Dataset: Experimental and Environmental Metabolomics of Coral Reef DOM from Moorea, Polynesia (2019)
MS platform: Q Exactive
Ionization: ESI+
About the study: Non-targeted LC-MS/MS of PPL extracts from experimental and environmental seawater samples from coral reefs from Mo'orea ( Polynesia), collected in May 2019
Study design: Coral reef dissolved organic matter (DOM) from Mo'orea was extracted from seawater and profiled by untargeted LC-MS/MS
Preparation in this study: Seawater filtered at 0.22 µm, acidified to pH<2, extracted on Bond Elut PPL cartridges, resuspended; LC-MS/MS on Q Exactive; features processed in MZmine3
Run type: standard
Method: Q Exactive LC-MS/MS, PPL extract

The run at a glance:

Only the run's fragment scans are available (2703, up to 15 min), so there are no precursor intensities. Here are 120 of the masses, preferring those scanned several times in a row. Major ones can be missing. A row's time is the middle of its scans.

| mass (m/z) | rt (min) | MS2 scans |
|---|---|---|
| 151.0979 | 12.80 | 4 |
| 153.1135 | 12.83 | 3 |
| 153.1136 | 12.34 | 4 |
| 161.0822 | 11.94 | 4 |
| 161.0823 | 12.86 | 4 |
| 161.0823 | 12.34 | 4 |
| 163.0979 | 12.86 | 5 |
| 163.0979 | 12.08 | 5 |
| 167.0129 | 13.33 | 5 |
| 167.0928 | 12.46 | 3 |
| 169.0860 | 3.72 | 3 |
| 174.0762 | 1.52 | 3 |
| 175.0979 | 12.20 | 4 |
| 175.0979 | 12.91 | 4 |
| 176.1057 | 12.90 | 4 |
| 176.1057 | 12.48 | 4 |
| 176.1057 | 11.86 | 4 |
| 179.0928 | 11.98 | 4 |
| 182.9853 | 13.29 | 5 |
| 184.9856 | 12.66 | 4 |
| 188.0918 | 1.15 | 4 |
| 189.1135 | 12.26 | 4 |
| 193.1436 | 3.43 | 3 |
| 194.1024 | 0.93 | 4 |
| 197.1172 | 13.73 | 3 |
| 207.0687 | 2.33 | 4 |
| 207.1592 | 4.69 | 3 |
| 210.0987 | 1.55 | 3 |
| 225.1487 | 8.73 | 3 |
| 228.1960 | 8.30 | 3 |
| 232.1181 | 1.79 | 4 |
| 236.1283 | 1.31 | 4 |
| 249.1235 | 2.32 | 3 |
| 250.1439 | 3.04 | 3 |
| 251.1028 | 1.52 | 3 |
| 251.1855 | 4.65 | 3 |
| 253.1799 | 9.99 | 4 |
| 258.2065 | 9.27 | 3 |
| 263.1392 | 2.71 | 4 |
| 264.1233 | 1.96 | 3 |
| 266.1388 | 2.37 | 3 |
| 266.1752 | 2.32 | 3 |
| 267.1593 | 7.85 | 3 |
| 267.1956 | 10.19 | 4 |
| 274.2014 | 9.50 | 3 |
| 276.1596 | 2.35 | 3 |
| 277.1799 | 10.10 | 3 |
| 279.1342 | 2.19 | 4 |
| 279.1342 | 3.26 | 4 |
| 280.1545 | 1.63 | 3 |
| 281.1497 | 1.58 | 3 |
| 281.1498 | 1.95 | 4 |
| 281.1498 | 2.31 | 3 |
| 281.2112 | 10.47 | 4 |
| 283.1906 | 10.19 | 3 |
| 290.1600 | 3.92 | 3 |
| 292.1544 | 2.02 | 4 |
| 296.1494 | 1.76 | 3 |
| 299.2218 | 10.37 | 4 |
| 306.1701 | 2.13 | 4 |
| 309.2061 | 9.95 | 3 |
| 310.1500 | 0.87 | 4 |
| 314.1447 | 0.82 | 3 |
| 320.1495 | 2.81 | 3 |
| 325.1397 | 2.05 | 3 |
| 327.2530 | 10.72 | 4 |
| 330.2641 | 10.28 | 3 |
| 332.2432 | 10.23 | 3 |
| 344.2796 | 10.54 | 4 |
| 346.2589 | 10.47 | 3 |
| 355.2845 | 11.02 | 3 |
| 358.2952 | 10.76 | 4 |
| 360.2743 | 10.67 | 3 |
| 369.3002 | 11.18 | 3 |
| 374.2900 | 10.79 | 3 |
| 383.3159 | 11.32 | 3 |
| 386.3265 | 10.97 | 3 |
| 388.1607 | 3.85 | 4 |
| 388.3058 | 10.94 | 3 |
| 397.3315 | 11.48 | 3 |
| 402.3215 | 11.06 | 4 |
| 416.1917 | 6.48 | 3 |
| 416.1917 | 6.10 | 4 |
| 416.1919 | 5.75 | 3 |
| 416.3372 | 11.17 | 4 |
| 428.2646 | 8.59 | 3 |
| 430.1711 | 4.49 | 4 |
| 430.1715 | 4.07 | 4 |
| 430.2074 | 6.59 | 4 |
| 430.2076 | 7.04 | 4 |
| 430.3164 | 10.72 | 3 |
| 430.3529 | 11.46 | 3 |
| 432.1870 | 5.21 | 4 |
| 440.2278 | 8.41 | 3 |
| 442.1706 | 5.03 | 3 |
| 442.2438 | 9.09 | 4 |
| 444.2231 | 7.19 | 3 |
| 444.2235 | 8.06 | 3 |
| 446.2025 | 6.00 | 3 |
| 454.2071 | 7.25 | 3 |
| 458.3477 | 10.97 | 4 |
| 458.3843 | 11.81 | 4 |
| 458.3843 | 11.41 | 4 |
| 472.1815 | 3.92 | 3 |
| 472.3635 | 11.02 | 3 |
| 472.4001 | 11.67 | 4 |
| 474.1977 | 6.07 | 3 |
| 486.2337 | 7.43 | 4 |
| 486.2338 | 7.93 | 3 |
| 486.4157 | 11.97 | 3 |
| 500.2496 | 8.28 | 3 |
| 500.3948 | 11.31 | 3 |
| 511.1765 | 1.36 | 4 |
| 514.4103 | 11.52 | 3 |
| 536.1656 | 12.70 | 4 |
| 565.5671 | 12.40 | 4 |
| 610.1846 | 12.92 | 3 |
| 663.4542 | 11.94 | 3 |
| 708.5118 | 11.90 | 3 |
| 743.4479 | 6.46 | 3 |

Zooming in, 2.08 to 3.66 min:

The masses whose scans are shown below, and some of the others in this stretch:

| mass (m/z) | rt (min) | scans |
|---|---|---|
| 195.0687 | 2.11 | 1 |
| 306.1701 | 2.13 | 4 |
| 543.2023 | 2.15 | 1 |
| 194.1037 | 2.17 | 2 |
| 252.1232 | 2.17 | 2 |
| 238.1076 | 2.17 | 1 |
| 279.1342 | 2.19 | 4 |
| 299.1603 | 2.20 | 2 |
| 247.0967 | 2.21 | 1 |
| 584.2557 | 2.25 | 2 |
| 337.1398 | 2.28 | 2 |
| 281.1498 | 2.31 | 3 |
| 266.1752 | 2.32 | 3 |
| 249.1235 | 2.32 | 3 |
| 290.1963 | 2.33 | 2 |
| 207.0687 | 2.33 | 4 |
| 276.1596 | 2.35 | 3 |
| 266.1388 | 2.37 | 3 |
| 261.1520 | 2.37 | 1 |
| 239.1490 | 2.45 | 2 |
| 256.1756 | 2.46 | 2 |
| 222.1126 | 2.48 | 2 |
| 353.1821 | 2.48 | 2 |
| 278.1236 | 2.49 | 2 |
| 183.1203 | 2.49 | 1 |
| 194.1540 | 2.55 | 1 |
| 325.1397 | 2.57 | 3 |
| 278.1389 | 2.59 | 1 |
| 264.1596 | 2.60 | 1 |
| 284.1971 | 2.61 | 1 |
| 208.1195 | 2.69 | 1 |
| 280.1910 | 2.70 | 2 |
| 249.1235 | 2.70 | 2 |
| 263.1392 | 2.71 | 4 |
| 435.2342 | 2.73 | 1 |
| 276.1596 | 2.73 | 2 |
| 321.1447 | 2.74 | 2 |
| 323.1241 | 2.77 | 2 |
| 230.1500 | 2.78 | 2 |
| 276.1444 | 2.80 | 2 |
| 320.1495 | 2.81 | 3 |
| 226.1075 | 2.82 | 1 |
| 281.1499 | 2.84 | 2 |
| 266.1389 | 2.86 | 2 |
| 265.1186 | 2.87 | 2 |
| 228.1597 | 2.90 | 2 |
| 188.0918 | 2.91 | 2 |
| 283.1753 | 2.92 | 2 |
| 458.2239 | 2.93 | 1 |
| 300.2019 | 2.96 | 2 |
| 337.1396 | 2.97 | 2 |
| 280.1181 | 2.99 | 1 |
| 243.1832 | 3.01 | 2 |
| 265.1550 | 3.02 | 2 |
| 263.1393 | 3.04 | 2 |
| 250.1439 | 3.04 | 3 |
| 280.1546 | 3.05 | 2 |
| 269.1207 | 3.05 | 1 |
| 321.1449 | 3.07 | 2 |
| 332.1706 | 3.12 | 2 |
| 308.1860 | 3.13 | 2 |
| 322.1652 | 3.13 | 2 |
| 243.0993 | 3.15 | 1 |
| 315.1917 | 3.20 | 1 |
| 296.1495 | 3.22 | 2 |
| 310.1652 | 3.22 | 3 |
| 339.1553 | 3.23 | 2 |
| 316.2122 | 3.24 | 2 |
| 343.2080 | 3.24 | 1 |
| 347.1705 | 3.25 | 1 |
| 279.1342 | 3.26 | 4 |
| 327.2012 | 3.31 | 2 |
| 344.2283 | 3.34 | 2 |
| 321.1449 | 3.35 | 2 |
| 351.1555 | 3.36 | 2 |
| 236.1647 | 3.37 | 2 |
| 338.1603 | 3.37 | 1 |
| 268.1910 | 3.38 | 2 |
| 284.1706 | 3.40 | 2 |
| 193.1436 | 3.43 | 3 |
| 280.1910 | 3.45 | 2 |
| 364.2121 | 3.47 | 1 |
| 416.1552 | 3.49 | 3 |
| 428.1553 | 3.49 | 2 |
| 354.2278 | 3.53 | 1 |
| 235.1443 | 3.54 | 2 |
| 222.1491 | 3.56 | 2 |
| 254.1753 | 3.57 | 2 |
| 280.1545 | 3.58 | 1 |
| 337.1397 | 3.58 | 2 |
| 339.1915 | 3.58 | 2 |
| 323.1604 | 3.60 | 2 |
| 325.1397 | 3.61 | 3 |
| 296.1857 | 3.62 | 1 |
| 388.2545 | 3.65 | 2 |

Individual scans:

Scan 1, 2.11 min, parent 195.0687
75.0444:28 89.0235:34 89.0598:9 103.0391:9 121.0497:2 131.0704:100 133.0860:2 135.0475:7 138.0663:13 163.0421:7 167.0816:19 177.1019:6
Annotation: Ion C7H15O4S+, likely [M+H]+ of C7H14O4S; structure open.
Fragment ions:
75.0444: C3H7O2+ loss of C4H8O2S
89.0235: C3H5O3+ loss of C4H10OS
89.0598: C4H9O2+ loss of C3H6O2S
103.0391: C4H7O3+ loss of C3H8OS
131.0704: C6H11O3+ loss of CH4OS
135.0475: C5H11O2S+ loss of C2H4O2
163.0421: C6H11O3S+ loss of CH4O

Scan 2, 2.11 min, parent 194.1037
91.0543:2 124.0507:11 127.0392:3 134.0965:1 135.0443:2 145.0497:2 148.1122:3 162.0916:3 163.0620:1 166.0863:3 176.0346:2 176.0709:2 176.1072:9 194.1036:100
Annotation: Ion formula probably C8H12N5O+.

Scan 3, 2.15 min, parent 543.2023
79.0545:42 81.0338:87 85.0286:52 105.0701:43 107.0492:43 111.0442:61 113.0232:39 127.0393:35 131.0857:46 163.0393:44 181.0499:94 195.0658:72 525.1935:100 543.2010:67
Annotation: By mass alone: 131.0857 C10H11+, 127.0393 C6H7O3+, 113.0232 C5H5O3+, 111.0442 C6H7O2+, 107.0492 C7H7O+, 105.0701 C8H9+, 85.0286 C4H5O2+, 81.0338 C5H5O+, 79.0545 C6H7+. Candidate ion formulas, none certain: C27H36NaO8S+, score 0.15; C33H27N4O4+, score 0.13. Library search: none.

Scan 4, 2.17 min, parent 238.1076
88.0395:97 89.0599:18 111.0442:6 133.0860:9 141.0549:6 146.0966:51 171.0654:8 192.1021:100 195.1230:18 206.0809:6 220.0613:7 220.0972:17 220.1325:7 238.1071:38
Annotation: [M+H]+ of C12H15NO4; a weak lead is 1-carboxyethylphenylalanine, CC(NC(Cc1ccccc1)C(=O)O)C(=O)O or something close to it.
Fragment ions:
88.0395: C3H6NO2+ loss of C9H10O2
89.0599: C4H9O2+ loss of C8H7NO2
111.0442: C6H7O2+ loss of C6H9NO2
133.0860: C6H13O3+ loss of C6H3NO
141.0549: C7H9O3+ loss of C5H7NO
146.0966: C10H12N+ loss of C2H4O4
171.0654: C8H11O4+ loss of C4H5N
192.1021: C11H14NO2+ loss of CH2O2
206.0809: C11H12NO3+ loss of CH4O
220.0972: C12H14NO3+ loss of H2O
238.1071: C12H16NO4+ precursor
Possible structures for C12H15NO4 [M+H]+ (probability):
1-carboxyethylphenylalanine, CC(NC(Cc1ccccc1)C(=O)O)C(=O)O: 0.10
not listed: 0.90

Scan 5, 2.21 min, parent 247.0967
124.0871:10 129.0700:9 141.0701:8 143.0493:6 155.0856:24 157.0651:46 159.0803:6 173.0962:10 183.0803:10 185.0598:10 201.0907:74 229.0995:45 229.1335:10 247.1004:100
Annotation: Mass differences fit CH2O2 to 201.0907, CH2O2 + H2O to 183.0803, C2H2O3 to 173.0962. By mass alone: 159.0803 C11H11O+, 155.0856 C12H11+, 141.0701 C11H9+, 129.0700 C10H9+, 124.0871 C6H10N3+. No formula scored well. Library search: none.

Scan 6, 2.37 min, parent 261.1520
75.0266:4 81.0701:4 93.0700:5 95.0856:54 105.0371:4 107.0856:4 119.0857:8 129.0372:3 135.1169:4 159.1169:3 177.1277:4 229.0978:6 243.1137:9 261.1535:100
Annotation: Candidate ion formulas, none certain: C13H25O3S+, score 0.85. Under C13H25O3S+: assigned product ions: 177.1277 C12H17O+, 159.1169 C12H15+, 135.1169 C10H15+, 129.0372 C6H9OS+, 119.0857 C9H11+, 107.0856 C8H11+, 105.0371 C4H9OS+, 95.0856 C7H11+, 93.0700 C7H9+, 81.0701 C6H9+, 75.0266 C3H7S+. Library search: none.

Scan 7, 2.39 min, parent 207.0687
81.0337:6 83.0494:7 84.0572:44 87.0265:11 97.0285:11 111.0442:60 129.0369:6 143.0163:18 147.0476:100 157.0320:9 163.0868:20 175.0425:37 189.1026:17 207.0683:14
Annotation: Ion C8H15O4S+, likely [M+H]+ of C8H14O4S; structure open.
Fragment ions:
81.0337: C5H5O+
83.0494: C5H7O+ loss of C3H8O3S
87.0265: C4H7S+ loss of C4H8O4
97.0285: C5H5O2+
111.0442: C6H7O2+
129.0369: C6H9OS+ loss of C2H6O3
143.0163: C6H7O2S+
147.0476: C6H11O2S+ loss of C2H4O2
157.0320: C7H9O2S+
175.0425: C7H11O3S+ loss of CH4O
207.0683: C8H15O4S+ precursor

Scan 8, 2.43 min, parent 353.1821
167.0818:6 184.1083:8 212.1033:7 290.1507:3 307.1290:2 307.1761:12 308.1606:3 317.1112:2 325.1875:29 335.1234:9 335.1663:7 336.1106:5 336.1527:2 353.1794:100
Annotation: Mass differences fit CO to 325.1875, CH3NO to 308.1606, CH2O2 to 307.1761. By mass alone: 167.0818 C8H11N2O2+. No formula scored well. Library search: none.

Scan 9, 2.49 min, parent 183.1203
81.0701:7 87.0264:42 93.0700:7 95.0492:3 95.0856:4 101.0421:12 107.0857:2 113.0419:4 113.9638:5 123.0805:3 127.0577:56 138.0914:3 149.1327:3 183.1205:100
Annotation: Ion formula probably C11H19S+.
Fragment ions:
81.0701: C6H9+ loss of C5H10S
87.0264: C4H7S+ loss of C7H12
93.0700: C7H9+ loss of C4H10S
95.0856: C7H11+ loss of C4H8S
101.0421: C5H9S+ loss of C6H10
107.0857: C8H11+ loss of C3H8S
113.0419: C6H9S+ loss of C5H10
127.0577: C7H11S+ loss of C4H8
149.1327: C11H17+ loss of H2S
183.1205: C11H19S+ precursor

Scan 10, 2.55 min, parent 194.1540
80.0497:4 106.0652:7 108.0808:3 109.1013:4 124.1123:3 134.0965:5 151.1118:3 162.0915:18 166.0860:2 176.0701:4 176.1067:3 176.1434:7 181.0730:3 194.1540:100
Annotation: Ion C12H20NO+, likely [M+H]+ of C12H19NO; structure open.
Fragment ions:
80.0497: C5H6N+ loss of C7H14O
106.0652: C7H8N+ loss of C5H12O
108.0808: C7H10N+ loss of C5H10O
109.1013: C8H13+ loss of C4H7NO
124.1123: C8H14N+ loss of C4H6O
134.0965: C9H12N+ loss of C3H8O
151.1118: C10H15O+ loss of C2H5N
176.1434: C12H18N+ loss of H2O
194.1540: C12H20NO+ precursor

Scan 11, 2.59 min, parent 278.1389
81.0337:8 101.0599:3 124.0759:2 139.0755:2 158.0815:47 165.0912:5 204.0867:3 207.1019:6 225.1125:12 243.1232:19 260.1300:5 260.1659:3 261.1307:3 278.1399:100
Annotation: Ion formula C15H20NO4+; adduct and structure open. A better scan would help confirm this.
Fragment ions:
81.0337: C5H5O+ loss of C10H15NO3
101.0599: C5H9O2+ loss of C10H11NO2
124.0759: C7H10NO+ loss of C8H10O3
139.0755: C8H11O2+ loss of C7H9NO2
158.0815: C7H12NO3+ loss of C8H8O
165.0912: C10H13O2+ loss of C5H7NO2
207.1019: C12H15O3+ loss of C3H5NO
225.1125: C12H17O4+ loss of C3H3N
278.1399: C15H20NO4+ precursor

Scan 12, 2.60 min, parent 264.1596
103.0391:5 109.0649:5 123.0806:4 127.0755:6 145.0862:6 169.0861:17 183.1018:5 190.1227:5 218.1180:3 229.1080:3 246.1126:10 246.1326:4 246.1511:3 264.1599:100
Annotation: Ion C15H22NO3+, likely [M+H]+ of C15H21NO3; structure open.
Fragment ions:
103.0391: C4H7O3+ loss of C11H15N
109.0649: C7H9O+ loss of C8H13NO2
123.0806: C8H11O+ loss of C7H11NO2
127.0755: C7H11O2+ loss of C8H11NO
145.0862: C7H13O3+ loss of C8H9N
169.0861: C9H13O3+ loss of C6H9N
183.1018: C10H15O3+ loss of C5H7N
190.1227: C12H16NO+ loss of C3H6O2
218.1180: C13H16NO2+ loss of C2H6O
264.1599: C15H22NO3+ precursor

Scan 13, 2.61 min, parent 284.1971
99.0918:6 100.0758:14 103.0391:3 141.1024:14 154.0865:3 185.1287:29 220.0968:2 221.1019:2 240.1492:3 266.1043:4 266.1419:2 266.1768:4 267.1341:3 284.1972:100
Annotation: Ion C14H26N3O3+, likely [M+H]+ of C14H25N3O3; structure open.
Fragment ions:
99.0918: C5H11N2+ loss of C9H15NO3
100.0758: C5H10NO+ loss of C9H16N2O2
103.0391: C4H7O3+ loss of C10H19N3
141.1024: C7H13N2O+ loss of C7H13NO2
154.0865: C8H12NO2+ loss of C6H14N2O
185.1287: C9H17N2O2+ loss of C5H9NO
284.1972: C14H26N3O3+ precursor

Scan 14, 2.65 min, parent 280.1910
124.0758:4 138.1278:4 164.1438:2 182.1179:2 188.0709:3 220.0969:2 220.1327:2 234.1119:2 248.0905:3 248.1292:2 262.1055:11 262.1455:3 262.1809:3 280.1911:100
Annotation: Ion formula probably C16H26NO3+. A better scan would help confirm this.

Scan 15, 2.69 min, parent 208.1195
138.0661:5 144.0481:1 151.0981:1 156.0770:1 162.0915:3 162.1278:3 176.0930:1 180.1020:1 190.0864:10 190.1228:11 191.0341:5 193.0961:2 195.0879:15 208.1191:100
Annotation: Ion formula probably C9H14N5O+. This spectrum alone may not be enough to confirm it.

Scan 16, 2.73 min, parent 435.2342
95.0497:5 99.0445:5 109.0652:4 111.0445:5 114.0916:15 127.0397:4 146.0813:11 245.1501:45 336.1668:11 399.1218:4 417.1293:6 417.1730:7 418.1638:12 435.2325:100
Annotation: By mass alone: 146.0813 C6H12NO3+, 114.0916 C6H12NO+, 111.0445 C6H7O2+, 109.0652 C7H9O+, 99.0445 C5H7O2+, 95.0497 C6H7O+. Candidate ion formulas, none certain: C19H35N2O9+, score 0.17. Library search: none.

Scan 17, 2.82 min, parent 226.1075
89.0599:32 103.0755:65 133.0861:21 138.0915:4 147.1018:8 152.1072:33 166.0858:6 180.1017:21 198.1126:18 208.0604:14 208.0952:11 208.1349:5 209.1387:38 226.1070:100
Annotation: Ion C11H16NO4+, likely [M+H]+ of C11H15NO4; structure open.
Fragment ions:
89.0599: C4H9O2+ loss of C7H7NO2
103.0755: C5H11O2+ loss of C6H5NO2
133.0861: C6H13O3+ loss of C5H3NO
138.0915: C8H12NO+ loss of C3H4O3
152.1072: C9H14NO+ loss of C2H2O3
166.0858: C9H12NO2+ loss of C2H4O2
180.1017: C10H14NO2+ loss of CH2O2
198.1126: C10H16NO3+ loss of CO
226.1070: C11H16NO4+ precursor

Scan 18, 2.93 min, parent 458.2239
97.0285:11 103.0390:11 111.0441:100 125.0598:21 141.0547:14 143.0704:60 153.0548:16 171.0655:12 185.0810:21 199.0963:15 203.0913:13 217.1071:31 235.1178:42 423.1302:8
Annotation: Candidate ion formulas, none certain: C18H36NO12+, score 0.80. The first would be C18H32O12 as [M+NH4]+. Under C18H36NO12+: fragments: 235.1178 C10H19O6+, 217.1071 C10H17O5+, 203.0913 C9H15O5+, 199.0963 C10H15O4+, 185.0810 C9H13O4+, 171.0655 C8H11O4+, 153.0548 C8H9O3+, 143.0704 C7H11O3+, 141.0547 C7H9O3+, 125.0598 C7H9O2+, 111.0441 C6H7O2+, 103.0390 C4H7O3+, 97.0285 C5H5O2+. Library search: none.

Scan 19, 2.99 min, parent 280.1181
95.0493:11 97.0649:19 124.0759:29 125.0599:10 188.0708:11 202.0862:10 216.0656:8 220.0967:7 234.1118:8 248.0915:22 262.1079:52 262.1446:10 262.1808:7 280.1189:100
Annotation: Probably not a sample metabolite as such: calcium adduct ion, CaC11H23NO3Na+.

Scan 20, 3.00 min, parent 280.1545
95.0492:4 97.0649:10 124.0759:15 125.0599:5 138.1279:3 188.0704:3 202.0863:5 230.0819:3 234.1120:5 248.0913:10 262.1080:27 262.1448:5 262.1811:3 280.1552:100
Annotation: Ion formula C15H22NO4+; adduct and structure open.
Fragment ions:
95.0492: C6H7O+ loss of C9H15NO3
97.0649: C6H9O+ loss of C9H13NO3
124.0759: C7H10NO+ loss of C8H12O3
125.0599: C7H9O2+ loss of C8H13NO2
138.1279: C9H16N+ loss of C6H6O4
202.0863: C12H12NO2+
234.1120: C13H16NO3+ loss of C2H6O
262.1448: C15H20NO3+ loss of H2O
280.1552: C15H22NO4+ precursor

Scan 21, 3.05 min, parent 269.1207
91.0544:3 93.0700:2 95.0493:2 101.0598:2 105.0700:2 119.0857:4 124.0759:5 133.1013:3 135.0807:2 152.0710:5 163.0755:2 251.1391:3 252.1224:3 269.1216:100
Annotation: By mass alone: 135.0807 C9H11O+, 133.1013 C10H13+, 119.0857 C9H11+, 105.0700 C8H9+, 101.0598 C5H9O2+, 95.0493 C6H7O+, 93.0700 C7H9+, 91.0544 C7H7+. Often a marker: 91.0544 (benzyl or tropylium); isomers are possible. No formula scored well. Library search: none.

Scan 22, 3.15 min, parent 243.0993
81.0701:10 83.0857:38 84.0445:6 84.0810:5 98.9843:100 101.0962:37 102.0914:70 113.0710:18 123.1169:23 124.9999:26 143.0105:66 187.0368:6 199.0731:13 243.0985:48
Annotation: Tentatively 2-butoxyethyl 2-hydroxyethyl hydrogen phosphate, CCCCOCCOP(=O)(O)OCCO (C8H19O6P, [M+H]+).
Fragment ions:
81.0701: C6H9+
83.0857: C6H11+
98.9843: H4O4P+ loss of C8H16O2
101.0962: C6H13O+ loss of C2H7O5P
124.9999: C2H6O4P+ loss of C6H14O2
143.0105: C2H8O5P+ loss of C6H12O
187.0368: C4H12O6P+ loss of C4H8
199.0731: C6H16O5P+ loss of C2H4O
243.0985: C8H20O6P+ precursor
Possible structures for C8H19O6P [M+H]+ (probability):
2-butoxyethyl 2-hydroxyethyl hydrogen phosphate, CCCCOCCOP(=O)(O)OCCO: 0.62
not listed: 0.38

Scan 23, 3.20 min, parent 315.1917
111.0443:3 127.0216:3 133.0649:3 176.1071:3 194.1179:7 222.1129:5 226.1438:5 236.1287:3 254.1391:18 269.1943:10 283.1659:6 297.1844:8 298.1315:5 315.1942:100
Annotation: Mass differences fit CH4O to 283.1659. By mass alone: 111.0443 C6H7O2+. No formula scored well. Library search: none.

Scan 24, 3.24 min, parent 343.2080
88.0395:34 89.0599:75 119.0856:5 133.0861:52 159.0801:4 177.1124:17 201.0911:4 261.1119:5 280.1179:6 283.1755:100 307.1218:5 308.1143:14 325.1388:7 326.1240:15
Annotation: Tentatively NC(=O)OCCOCCOCCOCCOCCOCCO (C13H27NO8, [M+NH4]+). Class: Carboxylic acids and derivatives.
Fragment ions:
88.0395: C3H6NO2+
89.0599: C4H9O2+
119.0856: C9H11+
133.0861: C6H13O3+
159.0801: C11H11O+
177.1124: C8H17O4+ loss of C5H14N2O4
283.1755: C12H27O7+ loss of CH4N2O
Possible structures for C13H27NO8 [M+NH4]+ (probability):
NC(=O)OCCOCCOCCOCCOCCOCCO: 0.58
not listed: 0.42

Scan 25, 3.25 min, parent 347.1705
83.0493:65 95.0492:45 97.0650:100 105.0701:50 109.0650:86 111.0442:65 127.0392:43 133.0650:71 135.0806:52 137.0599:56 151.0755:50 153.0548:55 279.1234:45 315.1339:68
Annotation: Candidate ion formulas, none certain: C16H27O8+, score 0.76. The first would be C16H26O8 as [M+H]+. Under C16H27O8+: fragment formulas: 279.1234 C15H19O5+, 153.0548 C8H9O3+, 151.0755 C9H11O2+, 137.0599 C8H9O2+, 135.0806 C9H11O+, 133.0650 C9H9O+, 127.0392 C6H7O3+, 111.0442 C6H7O2+, 109.0650 C7H9O+, 105.0701 C8H9+, 97.0650 C6H9O+, 95.0492 C6H7O+, 83.0493 C5H7O+. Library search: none.

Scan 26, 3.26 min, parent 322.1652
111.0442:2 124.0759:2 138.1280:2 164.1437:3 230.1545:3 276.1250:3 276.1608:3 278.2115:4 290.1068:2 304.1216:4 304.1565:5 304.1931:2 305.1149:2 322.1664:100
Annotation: Ion formula C17H24NO5+; adduct and structure open. A better scan would help confirm this.
Fragment ions:
111.0442: C6H7O2+
124.0759: C7H10NO+ loss of C10H14O4
138.1280: C9H16N+ loss of C8H8O5
164.1437: C11H18N+ loss of C6H6O5
230.1545: C15H20NO+ loss of C2H4O4
322.1664: C17H24NO5+ precursor

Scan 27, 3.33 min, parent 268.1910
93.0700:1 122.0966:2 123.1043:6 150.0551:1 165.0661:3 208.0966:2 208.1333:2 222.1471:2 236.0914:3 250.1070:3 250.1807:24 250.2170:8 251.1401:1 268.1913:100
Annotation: Ion C15H26NO3+, likely [M+H]+ of C15H25NO3; structure open.
Fragment ions:
93.0700: C7H9+ loss of C8H17NO3
122.0966: C8H12N+ loss of C7H14O3
208.1333: C12H18NO2+ loss of C3H8O
250.1807: C15H24NO2+ loss of H2O
268.1913: C15H26NO3+ precursor

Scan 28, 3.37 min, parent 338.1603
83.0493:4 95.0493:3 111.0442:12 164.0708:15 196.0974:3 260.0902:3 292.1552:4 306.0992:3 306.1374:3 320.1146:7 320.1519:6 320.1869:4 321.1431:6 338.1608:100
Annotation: Mass differences fit CH2O2 to 292.1552. By mass alone: 111.0442 C6H7O2+, 95.0493 C6H7O+, 83.0493 C5H7O+. No formula scored well. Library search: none.

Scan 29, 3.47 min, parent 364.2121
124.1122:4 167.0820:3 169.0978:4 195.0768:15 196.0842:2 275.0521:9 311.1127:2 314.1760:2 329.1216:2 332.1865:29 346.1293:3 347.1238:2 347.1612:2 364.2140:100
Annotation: Ion C20H30NO5+, likely [M+H]+ of C20H29NO5; structure open.
Fragment ions:
124.1122: C8H14N+
314.1760: C19H24NO3+
332.1865: C19H26NO4+ loss of CH4O
364.2140: C20H30NO5+ precursor

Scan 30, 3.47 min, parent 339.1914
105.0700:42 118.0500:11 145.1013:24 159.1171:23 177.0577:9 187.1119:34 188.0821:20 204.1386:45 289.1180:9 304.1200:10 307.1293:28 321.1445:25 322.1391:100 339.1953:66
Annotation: By mass alone: 159.1171 C12H15+, 145.1013 C11H13+, 118.0500 C4H8NO3+, 105.0700 C8H9+. No formula scored well. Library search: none.

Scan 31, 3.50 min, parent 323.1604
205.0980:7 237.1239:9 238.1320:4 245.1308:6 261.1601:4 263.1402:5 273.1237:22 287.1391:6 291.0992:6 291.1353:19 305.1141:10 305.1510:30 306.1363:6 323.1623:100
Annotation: Ion formula probably C16H23N2O5+.

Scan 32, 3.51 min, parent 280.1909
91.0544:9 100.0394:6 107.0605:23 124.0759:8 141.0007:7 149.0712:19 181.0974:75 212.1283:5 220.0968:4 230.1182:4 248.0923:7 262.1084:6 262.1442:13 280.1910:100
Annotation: Ion formula probably C16H26NO3+. A better scan would help confirm this.

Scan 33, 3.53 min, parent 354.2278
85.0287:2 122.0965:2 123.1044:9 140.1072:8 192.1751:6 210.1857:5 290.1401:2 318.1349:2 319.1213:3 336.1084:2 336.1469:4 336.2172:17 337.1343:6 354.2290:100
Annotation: Ion formula probably C19H32NO5+.
Fragment ions:
85.0287: C4H5O2+
122.0965: C8H12N+
140.1072: C8H14NO+
192.1751: C13H22N+ loss of C6H10O5
210.1857: C13H24NO+ loss of C6H8O4
336.2172: C19H30NO4+ loss of H2O
354.2290: C19H32NO5+ precursor

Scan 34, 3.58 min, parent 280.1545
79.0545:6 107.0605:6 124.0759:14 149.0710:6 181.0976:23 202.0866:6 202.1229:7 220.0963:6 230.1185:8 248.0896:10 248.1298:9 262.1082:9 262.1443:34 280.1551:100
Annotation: Ion formula probably C15H22NO4+.
Fragment ions:
79.0545: C6H7+
124.0759: C7H10NO+ loss of C8H12O3
202.0866: C12H12NO2+
202.1229: C13H16NO+ loss of C2H6O3
220.0963: C12H14NO3+ loss of C3H8O
230.1185: C14H16NO2+
262.1443: C15H20NO3+ loss of H2O
280.1551: C15H22NO4+ precursor

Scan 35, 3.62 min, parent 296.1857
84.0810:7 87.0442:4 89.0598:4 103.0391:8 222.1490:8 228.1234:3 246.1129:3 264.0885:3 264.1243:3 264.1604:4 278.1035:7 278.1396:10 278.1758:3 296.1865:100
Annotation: Ion formula probably C16H26NO4+.
Fragment ions:
84.0810: C5H10N+
87.0442: C4H7O2+
103.0391: C4H7O3+ loss of C12H19NO
222.1490: C13H20NO2+ loss of C3H6O2
228.1234: C11H18NO4+ loss of C5H8
264.1604: C15H22NO3+ loss of CH4O
278.1758: C16H24NO3+ loss of H2O
296.1865: C16H26NO4+ precursor

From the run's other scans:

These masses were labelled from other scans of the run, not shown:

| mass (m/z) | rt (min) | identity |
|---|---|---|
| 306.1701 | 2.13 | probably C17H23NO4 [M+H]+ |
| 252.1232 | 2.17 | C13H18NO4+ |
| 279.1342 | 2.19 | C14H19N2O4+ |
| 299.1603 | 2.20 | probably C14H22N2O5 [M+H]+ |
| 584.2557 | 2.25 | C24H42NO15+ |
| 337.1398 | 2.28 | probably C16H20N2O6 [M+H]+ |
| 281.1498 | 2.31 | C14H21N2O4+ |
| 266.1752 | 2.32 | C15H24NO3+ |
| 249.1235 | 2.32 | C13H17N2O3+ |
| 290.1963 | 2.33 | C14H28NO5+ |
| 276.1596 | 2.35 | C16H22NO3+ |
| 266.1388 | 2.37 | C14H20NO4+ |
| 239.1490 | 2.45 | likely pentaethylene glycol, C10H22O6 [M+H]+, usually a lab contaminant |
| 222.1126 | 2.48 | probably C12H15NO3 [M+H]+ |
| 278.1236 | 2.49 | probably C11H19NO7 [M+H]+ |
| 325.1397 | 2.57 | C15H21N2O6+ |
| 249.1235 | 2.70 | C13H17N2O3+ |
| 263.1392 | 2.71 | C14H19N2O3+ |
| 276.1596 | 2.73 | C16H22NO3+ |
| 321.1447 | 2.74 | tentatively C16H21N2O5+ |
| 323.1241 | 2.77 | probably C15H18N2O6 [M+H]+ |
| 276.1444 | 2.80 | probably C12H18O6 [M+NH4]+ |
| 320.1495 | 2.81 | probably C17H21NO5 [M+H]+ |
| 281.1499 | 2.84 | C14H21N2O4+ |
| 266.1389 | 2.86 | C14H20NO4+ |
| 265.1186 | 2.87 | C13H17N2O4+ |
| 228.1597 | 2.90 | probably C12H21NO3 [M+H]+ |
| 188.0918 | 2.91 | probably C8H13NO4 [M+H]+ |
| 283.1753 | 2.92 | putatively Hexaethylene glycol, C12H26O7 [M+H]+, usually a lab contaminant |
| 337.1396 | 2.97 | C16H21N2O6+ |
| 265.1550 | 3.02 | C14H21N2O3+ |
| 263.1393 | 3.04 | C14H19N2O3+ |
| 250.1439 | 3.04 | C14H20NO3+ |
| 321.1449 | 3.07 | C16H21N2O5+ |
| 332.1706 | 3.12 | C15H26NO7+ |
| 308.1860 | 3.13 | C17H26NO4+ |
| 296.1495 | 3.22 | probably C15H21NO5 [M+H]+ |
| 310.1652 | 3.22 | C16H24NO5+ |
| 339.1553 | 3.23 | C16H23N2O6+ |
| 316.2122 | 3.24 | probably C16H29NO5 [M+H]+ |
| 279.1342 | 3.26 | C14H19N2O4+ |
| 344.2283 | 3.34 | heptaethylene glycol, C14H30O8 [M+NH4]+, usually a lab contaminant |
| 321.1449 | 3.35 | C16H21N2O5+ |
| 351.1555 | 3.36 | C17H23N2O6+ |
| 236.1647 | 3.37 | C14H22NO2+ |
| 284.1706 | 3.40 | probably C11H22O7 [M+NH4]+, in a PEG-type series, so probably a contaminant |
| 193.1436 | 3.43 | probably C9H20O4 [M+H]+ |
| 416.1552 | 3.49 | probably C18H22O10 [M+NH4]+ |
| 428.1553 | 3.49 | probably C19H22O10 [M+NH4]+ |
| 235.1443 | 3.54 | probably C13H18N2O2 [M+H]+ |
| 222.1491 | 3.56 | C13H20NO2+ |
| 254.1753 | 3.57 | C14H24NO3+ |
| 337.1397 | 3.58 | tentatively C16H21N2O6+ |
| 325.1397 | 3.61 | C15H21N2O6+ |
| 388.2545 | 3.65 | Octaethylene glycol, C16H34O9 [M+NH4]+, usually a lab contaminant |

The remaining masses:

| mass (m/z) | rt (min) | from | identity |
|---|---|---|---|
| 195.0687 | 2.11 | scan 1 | probably C7H14O4S [M+H]+ |
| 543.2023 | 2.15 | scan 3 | unassigned |
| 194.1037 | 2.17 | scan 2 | tentatively C8H12N5O+ |
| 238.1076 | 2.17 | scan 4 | tentatively 1-carboxyethylphenylalanine or an isomer, C12H15NO4 [M+H]+ |
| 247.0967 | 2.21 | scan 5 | unassigned |
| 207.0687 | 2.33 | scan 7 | probably C8H14O4S [M+H]+ |
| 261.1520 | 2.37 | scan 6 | unassigned |
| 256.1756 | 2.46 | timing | probably [M+NH4]+ of the molecule that gives 239.1490 (likely pentaethylene glycol), usually a lab contaminant |
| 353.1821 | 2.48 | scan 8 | unassigned |
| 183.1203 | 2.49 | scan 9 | tentatively C11H19S+ |
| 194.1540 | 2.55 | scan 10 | probably C12H19NO [M+H]+ |
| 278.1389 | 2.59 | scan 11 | probably C15H20NO4+ |
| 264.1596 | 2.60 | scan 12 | probably C15H21NO3 [M+H]+ |
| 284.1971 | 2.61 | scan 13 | probably C14H25N3O3 [M+H]+ |
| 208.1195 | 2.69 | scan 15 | tentatively C9H14N5O+ |
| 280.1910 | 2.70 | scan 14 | tentatively C16H26NO3+ |
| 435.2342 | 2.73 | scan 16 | unassigned |
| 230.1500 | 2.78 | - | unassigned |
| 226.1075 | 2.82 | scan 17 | probably C11H15NO4 [M+H]+ |
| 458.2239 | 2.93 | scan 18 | unassigned |
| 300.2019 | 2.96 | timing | probably [M+NH4]+ of the molecule that gives 283.1753 (putatively Hexaethylene glycol), usually a lab contaminant |
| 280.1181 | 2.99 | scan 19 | probably a calcium adduct ion |
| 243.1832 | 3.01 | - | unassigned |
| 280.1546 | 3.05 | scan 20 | C15H22NO4+ |
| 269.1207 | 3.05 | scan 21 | unassigned |
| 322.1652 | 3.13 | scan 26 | probably C17H24NO5+ |
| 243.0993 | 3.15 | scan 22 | tentatively 2-butoxyethyl 2-hydroxyethyl hydrogen phosphate, C8H19O6P [M+H]+, usually a lab contaminant |
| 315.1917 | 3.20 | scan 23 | unassigned |
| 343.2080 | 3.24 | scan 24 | tentatively NC(=O)OCCOCCOCCOCCOCCOCCO, C13H27NO8 [M+NH4]+, usually a lab contaminant |
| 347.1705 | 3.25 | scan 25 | unassigned |
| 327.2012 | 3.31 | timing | probably [M+H]+ of the molecule that gives 344.2283 (heptaethylene glycol), usually a lab contaminant |
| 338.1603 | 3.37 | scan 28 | unassigned |
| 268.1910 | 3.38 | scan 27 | probably C15H25NO3 [M+H]+ |
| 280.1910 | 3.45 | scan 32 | tentatively C16H26NO3+ |
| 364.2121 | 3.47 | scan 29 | probably C20H29NO5 [M+H]+ |
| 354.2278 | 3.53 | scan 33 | tentatively C19H32NO5+ |
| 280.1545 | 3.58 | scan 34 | tentatively C15H22NO4+ |
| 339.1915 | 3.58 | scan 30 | unassigned |
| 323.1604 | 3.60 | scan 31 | tentatively C16H23N2O5+ |
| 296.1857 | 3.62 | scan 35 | tentatively C16H26NO4+ |

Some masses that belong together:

- At 2.45 min, 2 masses probably come from one molecule, likely pentaethylene glycol (C10H22O6), usually a lab contaminant: 239.1490 [M+H]+ and 256.1756 [M+NH4]+.
- At 2.92 min, 2 masses probably come from one molecule, putatively Hexaethylene glycol (C12H26O7), usually a lab contaminant: 283.1753 [M+H]+ and 300.2019 [M+NH4]+.
- At 3.34 min, 2 masses probably come from one molecule, heptaethylene glycol (C14H30O8), usually a lab contaminant: 344.2283 [M+NH4]+ and 327.2012 [M+H]+.